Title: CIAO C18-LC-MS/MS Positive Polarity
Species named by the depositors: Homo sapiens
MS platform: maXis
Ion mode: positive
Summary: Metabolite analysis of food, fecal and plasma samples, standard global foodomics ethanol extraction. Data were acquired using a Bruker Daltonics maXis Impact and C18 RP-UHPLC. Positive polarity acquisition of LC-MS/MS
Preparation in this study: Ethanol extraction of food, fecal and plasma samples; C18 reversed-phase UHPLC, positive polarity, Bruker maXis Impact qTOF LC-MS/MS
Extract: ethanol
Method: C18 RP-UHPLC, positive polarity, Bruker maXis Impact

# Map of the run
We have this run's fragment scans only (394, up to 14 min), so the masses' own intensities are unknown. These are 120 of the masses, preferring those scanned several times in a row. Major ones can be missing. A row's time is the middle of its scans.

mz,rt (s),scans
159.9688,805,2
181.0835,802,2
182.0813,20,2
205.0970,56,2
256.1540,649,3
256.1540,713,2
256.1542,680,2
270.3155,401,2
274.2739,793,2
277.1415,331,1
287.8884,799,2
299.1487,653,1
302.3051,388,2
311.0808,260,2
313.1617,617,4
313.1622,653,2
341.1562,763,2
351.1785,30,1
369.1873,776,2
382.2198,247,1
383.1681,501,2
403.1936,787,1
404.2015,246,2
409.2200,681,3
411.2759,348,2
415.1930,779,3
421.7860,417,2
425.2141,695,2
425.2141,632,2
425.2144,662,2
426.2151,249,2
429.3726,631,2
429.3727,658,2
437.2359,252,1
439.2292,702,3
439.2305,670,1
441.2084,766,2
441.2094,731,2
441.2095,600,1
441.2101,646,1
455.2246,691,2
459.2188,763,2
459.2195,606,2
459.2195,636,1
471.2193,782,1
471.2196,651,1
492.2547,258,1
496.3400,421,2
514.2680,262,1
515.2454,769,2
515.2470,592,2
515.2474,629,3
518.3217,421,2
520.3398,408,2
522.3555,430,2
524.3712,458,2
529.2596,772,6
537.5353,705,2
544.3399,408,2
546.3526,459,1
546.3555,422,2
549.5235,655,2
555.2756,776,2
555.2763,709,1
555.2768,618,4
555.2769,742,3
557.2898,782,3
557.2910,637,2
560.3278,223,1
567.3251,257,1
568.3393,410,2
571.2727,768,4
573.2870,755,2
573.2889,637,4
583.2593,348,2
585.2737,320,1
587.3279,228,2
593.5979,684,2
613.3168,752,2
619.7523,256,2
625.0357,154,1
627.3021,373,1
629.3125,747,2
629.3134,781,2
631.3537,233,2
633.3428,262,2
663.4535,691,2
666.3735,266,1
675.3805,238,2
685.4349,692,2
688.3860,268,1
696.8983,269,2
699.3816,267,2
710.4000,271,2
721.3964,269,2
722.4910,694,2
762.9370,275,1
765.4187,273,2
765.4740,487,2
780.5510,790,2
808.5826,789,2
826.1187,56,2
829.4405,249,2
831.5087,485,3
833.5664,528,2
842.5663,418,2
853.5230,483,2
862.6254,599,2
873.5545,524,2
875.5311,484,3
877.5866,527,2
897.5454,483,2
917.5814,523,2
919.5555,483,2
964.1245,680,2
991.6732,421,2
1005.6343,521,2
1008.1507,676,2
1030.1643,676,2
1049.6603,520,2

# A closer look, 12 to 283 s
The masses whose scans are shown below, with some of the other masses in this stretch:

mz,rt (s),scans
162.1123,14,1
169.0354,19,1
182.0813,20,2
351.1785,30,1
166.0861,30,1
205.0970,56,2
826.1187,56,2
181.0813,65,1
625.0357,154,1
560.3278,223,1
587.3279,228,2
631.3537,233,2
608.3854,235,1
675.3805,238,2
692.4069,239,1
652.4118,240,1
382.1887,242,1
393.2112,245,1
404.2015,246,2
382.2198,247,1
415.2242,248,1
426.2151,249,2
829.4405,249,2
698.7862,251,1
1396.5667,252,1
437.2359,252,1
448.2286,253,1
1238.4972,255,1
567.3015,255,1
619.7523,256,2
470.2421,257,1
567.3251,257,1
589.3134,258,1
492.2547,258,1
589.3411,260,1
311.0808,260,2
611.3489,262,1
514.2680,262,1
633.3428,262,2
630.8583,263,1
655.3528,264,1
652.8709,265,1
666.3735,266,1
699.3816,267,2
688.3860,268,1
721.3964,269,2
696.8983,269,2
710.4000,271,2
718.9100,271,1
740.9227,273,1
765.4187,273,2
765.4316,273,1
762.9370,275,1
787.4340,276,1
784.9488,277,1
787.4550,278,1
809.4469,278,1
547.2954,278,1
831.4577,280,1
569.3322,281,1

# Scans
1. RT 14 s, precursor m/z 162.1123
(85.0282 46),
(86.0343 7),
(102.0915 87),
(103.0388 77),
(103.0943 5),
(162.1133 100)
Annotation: The ion is C7H16NO3+.
Annotated peaks:
85.0282 C4H5O2+
102.0915 C5H12NO+ (C2H4O2 lost)
103.0388 C4H7O3+ (C3H9N lost)
162.1133 C7H16NO3+ precursor

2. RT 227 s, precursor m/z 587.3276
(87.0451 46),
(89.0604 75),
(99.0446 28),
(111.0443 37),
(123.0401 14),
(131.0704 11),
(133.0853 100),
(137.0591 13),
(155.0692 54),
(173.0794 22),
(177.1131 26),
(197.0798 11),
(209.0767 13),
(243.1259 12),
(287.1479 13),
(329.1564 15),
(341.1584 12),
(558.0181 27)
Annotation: Tentative composition C26H51O14+. Another ion of the same compound would help confirm this.
Annotated peaks:
89.0604 C4H9O2+
99.0446 C5H7O2+
111.0443 C6H7O2+
131.0704 C6H11O3+
133.0853 C6H13O3+
177.1131 C8H17O4+

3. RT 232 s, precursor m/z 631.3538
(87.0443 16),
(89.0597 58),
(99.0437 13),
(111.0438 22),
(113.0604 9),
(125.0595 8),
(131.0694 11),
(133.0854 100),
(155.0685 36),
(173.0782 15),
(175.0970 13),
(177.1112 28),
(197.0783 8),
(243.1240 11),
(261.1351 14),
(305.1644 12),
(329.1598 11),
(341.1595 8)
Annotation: C28H55O15+; most likely C28H54O15 as [M+H]+. No structure assigned.
Annotated peaks:
87.0443 C4H7O2+
89.0597 C4H9O2+
99.0437 C5H7O2+
111.0438 C6H7O2+
113.0604 C6H9O2+
125.0595 C7H9O2+
131.0694 C6H11O3+
133.0854 C6H13O3+
175.0970 C8H15O4+
329.1598 C16H25O7+
341.1595 C17H25O7+
Ranked candidates for C28H54O15 [M+H]+:
OCCOCCOCCOCCOCCOCCOC1COC2C(OCCOCCOCCOCCOCCO)COC12 (in silico): 5%
O=C(O)CCCCC(=O)OCCOCCOCCOCCOCCOCCOCCOCCOCCOCCOCCO: 4%
O=C(CCCCC(=O)OCCOCCOCCOCCOCCOCCO)OCCOCCOCCOCCOCCO (in silico): 3%
not listed: 88%

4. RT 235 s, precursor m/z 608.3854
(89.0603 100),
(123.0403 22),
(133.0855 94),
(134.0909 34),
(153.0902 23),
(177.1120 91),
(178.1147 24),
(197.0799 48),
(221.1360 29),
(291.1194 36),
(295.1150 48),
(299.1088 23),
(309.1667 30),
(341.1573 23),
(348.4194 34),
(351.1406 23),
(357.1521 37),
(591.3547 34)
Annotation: Tentative composition C26H58NO14+.

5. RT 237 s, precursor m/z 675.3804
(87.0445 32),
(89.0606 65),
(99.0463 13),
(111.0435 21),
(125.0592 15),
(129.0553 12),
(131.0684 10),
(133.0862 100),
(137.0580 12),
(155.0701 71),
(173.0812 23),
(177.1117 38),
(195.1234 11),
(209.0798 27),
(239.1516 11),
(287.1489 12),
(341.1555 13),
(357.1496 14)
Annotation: Tentative composition C30H59O16+. This scan alone may not settle the call.
Annotated peaks:
87.0445 C4H7O2+
89.0606 C4H9O2+
111.0435 C6H7O2+
125.0592 C7H9O2+
129.0553 C6H9O3+
133.0862 C6H13O3+
155.0701 C8H11O3+
173.0812 C8H13O4+
177.1117 C8H17O4+
195.1234 C8H19O5+
287.1489 C14H23O6+
357.1496 C24H21O3+
Ranked candidates for C30H58O16 [M+H]+:
O=C(O)CCCCC(=O)OCCOCCOCCOCCOCCOCCOCCOCCOCCOCCOCCOCCO: 11%
COC(=O)CCOCCOCCOCCOCCOCCOCCOCCOCCOCCOCCOCCOCCC(=O)OC: 3%
not listed: 86%

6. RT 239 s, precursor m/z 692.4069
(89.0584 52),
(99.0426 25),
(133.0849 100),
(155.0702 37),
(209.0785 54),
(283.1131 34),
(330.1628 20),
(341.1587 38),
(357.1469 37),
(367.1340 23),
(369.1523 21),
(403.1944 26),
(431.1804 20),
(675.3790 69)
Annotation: The ion is C30H62NO16+. This scan alone may not settle the call.

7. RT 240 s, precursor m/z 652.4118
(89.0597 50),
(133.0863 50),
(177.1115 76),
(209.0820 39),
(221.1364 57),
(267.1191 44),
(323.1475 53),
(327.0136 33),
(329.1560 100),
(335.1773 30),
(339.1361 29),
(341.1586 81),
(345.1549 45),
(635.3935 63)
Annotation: The ion is C28H62NO15+. This scan alone may not settle the call.

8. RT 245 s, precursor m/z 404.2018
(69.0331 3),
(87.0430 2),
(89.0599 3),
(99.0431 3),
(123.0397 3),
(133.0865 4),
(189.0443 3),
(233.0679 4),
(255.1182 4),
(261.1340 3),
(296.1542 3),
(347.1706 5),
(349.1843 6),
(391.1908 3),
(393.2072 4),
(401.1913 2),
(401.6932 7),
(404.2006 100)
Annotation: Low-mass fragments fit 89.0599 C4H9O2+, 69.0331 C4H5O+. Often a marker: 89.0599 (polyethylene glycol unit); isomers are possible.

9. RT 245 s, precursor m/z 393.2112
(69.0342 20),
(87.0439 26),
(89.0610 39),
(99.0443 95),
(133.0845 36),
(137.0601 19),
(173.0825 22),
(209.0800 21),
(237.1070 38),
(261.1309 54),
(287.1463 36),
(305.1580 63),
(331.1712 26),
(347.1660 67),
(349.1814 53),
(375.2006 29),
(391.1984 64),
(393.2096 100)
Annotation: Losses from the precursor: H2O to 375.2006. Low-mass fragments fit 173.0825 C9H9N4+, 99.0443 C5H7O2+, 87.0439 C4H7O2+.

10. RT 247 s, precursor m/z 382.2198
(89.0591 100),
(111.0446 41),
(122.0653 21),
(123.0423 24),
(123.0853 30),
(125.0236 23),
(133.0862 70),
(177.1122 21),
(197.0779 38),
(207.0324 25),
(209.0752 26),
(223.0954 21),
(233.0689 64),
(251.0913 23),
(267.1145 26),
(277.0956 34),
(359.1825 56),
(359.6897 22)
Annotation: Low-mass fragments fit 133.0862 C6H13O3+, 125.0236 C6H5O3+. Often a marker: 133.0862 (polyethylene glycol unit); isomers are possible.

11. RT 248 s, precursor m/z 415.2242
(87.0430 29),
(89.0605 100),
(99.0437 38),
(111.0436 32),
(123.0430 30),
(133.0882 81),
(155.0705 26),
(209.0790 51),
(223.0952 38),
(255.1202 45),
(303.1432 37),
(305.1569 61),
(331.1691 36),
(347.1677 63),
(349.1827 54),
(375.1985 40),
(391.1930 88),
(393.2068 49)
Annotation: Low-mass fragments fit 155.0705 C8H11O3+, 111.0436 C6H7O2+, 99.0437 C5H7O2+.

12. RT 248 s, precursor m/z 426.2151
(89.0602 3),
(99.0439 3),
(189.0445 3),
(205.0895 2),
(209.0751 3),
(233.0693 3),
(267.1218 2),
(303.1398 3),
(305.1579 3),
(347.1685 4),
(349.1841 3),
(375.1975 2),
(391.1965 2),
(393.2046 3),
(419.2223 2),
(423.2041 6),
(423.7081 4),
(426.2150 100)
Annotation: Low-mass fragments fit 99.0439 C5H7O2+, 89.0602 C4H9O2+. Often a marker: 89.0602 (polyethylene glycol unit); isomers are possible.

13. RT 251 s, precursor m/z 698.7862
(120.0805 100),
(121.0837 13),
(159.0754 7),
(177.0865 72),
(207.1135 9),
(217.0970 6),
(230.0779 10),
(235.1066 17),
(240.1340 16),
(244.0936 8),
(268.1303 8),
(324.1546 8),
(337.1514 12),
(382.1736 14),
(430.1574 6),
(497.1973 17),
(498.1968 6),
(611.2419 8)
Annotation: Low-mass fragments fit 120.0805 C8H10N+. Often a marker: 120.0805 (phenylalanine immonium); isomers are possible.

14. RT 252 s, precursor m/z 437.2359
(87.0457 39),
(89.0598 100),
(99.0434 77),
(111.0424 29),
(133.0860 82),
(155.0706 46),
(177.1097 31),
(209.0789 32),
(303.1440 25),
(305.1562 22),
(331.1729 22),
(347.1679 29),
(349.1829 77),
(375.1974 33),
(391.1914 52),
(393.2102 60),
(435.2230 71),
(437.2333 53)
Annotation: Low-mass fragments fit 155.0706 C8H11O3+, 133.0860 C6H13O3+, 89.0598 C4H9O2+. Often a marker: 133.0860 (polyethylene glycol unit), 89.0598 (polyethylene glycol unit); isomers are possible.

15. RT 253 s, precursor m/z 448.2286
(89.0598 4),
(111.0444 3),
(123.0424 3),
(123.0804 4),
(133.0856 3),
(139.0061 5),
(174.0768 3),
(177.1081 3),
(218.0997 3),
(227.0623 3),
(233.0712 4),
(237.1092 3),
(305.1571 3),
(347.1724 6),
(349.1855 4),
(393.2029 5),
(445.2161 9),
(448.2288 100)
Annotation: Low-mass fragments fit 133.0856 C6H13O3+, 111.0444 C6H7O2+, 89.0598 C4H9O2+. Often a marker: 133.0856 (polyethylene glycol unit), 89.0598 (polyethylene glycol unit); isomers are possible.

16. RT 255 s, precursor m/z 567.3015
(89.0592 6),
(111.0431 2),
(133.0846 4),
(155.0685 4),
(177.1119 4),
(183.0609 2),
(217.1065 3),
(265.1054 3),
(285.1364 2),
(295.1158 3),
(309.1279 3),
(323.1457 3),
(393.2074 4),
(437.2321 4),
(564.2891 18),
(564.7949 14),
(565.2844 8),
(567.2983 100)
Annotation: Low-mass fragments fit 89.0592 C4H9O2+. Often a marker: 89.0592 (polyethylene glycol unit); isomers are possible.

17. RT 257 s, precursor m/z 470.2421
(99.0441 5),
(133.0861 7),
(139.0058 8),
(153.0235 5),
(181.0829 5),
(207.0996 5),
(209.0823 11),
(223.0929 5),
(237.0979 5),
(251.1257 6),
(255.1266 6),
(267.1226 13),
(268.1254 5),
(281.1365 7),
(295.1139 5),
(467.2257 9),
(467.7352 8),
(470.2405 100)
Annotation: Low-mass fragments fit 133.0861 C6H13O3+, 99.0441 C5H7O2+. Often a marker: 133.0861 (polyethylene glycol unit); isomers are possible.

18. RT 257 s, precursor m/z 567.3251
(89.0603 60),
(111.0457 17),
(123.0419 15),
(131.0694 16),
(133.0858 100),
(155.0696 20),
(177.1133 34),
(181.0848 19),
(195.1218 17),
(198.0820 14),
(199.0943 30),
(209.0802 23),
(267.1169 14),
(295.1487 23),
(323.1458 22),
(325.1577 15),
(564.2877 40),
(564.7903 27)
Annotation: Low-mass fragments fit 133.0858 C6H13O3+. Often a marker: 133.0858 (polyethylene glycol unit); isomers are possible.

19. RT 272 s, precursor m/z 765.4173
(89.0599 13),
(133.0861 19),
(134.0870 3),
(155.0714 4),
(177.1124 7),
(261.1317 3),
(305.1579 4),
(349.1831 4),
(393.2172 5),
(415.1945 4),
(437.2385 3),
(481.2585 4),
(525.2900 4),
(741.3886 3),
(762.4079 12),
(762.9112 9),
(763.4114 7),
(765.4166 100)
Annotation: Low-mass fragments fit 133.0861 C6H13O3+, 89.0599 C4H9O2+. Often a marker: 133.0861 (polyethylene glycol unit), 89.0599 (polyethylene glycol unit); isomers are possible.

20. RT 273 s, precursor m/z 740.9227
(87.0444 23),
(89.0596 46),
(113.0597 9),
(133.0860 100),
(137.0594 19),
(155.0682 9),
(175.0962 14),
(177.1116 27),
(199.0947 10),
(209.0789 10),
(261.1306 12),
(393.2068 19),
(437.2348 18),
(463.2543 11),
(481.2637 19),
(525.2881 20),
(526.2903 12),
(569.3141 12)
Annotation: Low-mass fragments fit 133.0860 C6H13O3+, 113.0597 C6H9O2+, 89.0596 C4H9O2+, 87.0444 C4H7O2+. Often a marker: 133.0860 (polyethylene glycol unit), 89.0596 (polyethylene glycol unit); isomers are possible.

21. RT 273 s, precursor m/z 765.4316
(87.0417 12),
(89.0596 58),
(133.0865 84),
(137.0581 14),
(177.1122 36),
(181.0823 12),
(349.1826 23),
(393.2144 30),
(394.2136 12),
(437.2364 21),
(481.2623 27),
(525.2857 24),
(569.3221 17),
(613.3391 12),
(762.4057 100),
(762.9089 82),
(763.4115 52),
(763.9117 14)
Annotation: Low-mass fragments fit 89.0596 C4H9O2+. Often a marker: 89.0596 (polyethylene glycol unit); isomers are possible.

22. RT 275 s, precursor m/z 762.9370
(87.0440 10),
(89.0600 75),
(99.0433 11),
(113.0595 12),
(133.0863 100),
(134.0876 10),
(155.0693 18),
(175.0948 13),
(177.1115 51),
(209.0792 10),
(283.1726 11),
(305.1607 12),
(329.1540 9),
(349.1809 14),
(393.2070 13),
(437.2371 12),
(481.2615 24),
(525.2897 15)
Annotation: Low-mass fragments fit 133.0863 C6H13O3+, 113.0595 C6H9O2+, 89.0600 C4H9O2+, 87.0440 C4H7O2+. Often a marker: 133.0863 (polyethylene glycol unit), 89.0600 (polyethylene glycol unit); isomers are possible.

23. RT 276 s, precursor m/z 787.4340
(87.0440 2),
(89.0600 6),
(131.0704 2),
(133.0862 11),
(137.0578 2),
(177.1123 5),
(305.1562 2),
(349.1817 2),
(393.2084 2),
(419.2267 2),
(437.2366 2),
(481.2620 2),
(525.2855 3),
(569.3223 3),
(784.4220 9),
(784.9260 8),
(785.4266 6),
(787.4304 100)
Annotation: Low-mass fragments fit 133.0862 C6H13O3+, 131.0704 C6H11O3+, 89.0600 C4H9O2+, 87.0440 C4H7O2+. Often a marker: 133.0862 (polyethylene glycol unit), 89.0600 (polyethylene glycol unit); isomers are possible.

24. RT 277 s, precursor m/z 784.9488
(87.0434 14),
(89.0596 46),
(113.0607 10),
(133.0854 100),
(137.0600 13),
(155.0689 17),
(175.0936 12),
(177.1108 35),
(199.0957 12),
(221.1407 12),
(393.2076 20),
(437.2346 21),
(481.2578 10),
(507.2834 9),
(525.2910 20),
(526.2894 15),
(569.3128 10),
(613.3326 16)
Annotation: Low-mass fragments fit 89.0596 C4H9O2+. Often a marker: 89.0596 (polyethylene glycol unit); isomers are possible.

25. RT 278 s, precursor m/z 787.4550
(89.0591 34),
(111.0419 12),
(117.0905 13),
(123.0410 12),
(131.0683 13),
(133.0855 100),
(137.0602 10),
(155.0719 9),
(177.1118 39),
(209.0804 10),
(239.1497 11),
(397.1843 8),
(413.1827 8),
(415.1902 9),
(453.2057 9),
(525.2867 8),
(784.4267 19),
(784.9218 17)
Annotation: Low-mass fragments fit 133.0855 C6H13O3+. Often a marker: 133.0855 (polyethylene glycol unit); isomers are possible.

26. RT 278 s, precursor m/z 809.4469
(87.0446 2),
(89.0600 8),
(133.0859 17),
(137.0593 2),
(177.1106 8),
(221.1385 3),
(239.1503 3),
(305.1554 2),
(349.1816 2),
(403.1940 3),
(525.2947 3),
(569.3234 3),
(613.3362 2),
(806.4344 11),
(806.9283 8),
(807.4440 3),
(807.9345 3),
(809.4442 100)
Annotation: Low-mass fragments fit 133.0859 C6H13O3+, 89.0600 C4H9O2+. Often a marker: 133.0859 (polyethylene glycol unit), 89.0600 (polyethylene glycol unit); isomers are possible.

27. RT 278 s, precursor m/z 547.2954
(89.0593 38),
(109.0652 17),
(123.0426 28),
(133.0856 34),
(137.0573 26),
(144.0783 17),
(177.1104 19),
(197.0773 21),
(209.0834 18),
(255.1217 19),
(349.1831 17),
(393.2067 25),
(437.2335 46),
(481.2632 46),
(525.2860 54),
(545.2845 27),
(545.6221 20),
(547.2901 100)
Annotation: Low-mass fragments fit 133.0856 C6H13O3+, 109.0652 C7H9O+, 89.0593 C4H9O2+. Often a marker: 133.0856 (polyethylene glycol unit), 89.0593 (polyethylene glycol unit); isomers are possible.

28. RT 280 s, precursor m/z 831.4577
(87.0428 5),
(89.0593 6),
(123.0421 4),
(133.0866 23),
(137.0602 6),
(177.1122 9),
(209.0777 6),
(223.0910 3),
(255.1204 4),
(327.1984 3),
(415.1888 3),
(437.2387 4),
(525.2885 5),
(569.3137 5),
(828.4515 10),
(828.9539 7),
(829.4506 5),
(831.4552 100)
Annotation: Low-mass fragments fit 89.0593 C4H9O2+. Often a marker: 89.0593 (polyethylene glycol unit); isomers are possible.

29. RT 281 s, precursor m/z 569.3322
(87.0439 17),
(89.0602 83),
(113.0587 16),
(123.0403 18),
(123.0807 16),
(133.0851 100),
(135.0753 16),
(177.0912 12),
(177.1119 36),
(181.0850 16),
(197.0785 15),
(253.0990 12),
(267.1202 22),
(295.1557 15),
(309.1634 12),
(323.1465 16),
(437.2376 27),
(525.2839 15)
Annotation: Tentative composition C30H49O10+.
Annotated peaks:
87.0439 C4H7O2+
89.0602 C4H9O2+
133.0851 C6H13O3+
177.0912 C11H13O2+
177.1119 C8H17O4+
309.1634 C24H21+
437.2376 C20H37O10+ (C10H12 lost)

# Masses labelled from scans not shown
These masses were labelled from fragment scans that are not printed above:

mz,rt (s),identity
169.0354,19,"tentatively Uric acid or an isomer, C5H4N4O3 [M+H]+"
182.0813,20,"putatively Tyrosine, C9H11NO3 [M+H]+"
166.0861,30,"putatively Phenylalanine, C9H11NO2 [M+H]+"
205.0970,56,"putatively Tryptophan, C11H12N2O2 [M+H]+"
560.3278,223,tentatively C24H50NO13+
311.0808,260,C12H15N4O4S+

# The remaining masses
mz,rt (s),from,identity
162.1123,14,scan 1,C7H16NO3+
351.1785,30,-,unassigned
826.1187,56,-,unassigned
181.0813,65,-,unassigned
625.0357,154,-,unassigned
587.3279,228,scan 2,tentatively C26H51O14+
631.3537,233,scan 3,probably C28H54O15 [M+H]+
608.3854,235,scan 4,tentatively C26H58NO14+
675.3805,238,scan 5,tentatively C30H59O16+
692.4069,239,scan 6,probably C30H62NO16+
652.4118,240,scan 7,probably C28H62NO15+
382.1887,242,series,"probably a PEG-type polymer or detergent, one of a series 44.026 Da apart in neutral mass"
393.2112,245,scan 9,unassigned
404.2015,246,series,"probably a PEG-type polymer or detergent, one of a series 44.026 Da apart in neutral mass"
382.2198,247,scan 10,unassigned
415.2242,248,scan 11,unassigned
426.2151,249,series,"probably a PEG-type polymer or detergent, one of a series 44.026 Da apart in neutral mass"
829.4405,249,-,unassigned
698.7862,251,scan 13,unassigned
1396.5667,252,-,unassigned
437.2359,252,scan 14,unassigned
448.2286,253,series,"probably a PEG-type polymer or detergent, one of a series 44.026 Da apart in neutral mass"
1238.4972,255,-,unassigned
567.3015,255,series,"probably a PEG-type polymer or detergent, one of a series 44.026 Da apart in neutral mass"
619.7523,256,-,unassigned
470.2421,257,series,"probably a PEG-type polymer or detergent, one of a series 44.026 Da apart in neutral mass"
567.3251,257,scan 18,unassigned
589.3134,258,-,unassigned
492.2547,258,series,"probably a PEG-type polymer or detergent, one of a series 44.026 Da apart in neutral mass"
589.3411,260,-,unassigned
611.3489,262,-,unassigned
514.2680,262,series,"probably a PEG-type polymer or detergent, one of a series 44.026 Da apart in neutral mass"
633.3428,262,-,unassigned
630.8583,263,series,"probably a PEG-type polymer or detergent, one of a series 44.026 Da apart in neutral mass"
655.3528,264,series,"probably a PEG-type polymer or detergent, one of a series 44.026 Da apart in neutral mass"
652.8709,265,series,"probably a PEG-type polymer or detergent, one of a series 44.026 Da apart in neutral mass"
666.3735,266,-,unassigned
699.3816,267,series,"probably a PEG-type polymer or detergent, one of a series 44.026 Da apart in neutral mass"
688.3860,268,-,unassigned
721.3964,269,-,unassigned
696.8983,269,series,"probably a PEG-type polymer or detergent, one of a series 44.026 Da apart in neutral mass"
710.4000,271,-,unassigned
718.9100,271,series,"probably a PEG-type polymer or detergent, one of a series 44.026 Da apart in neutral mass"
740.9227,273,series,"probably a PEG-type polymer or detergent, one of a series 44.026 Da apart in neutral mass"
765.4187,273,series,"probably a PEG-type polymer or detergent, one of a series 44.026 Da apart in neutral mass"
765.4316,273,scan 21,unassigned
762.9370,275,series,"probably a PEG-type polymer or detergent, one of a series 44.026 Da apart in neutral mass"
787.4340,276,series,"probably a PEG-type polymer or detergent, one of a series 44.026 Da apart in neutral mass"
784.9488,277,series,"probably a PEG-type polymer or detergent, one of a series 44.026 Da apart in neutral mass"
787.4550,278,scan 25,unassigned
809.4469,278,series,"probably a PEG-type polymer or detergent, one of a series 44.026 Da apart in neutral mass"
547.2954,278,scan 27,unassigned
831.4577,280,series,"probably a PEG-type polymer or detergent, one of a series 44.026 Da apart in neutral mass"
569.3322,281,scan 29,tentatively C30H49O10+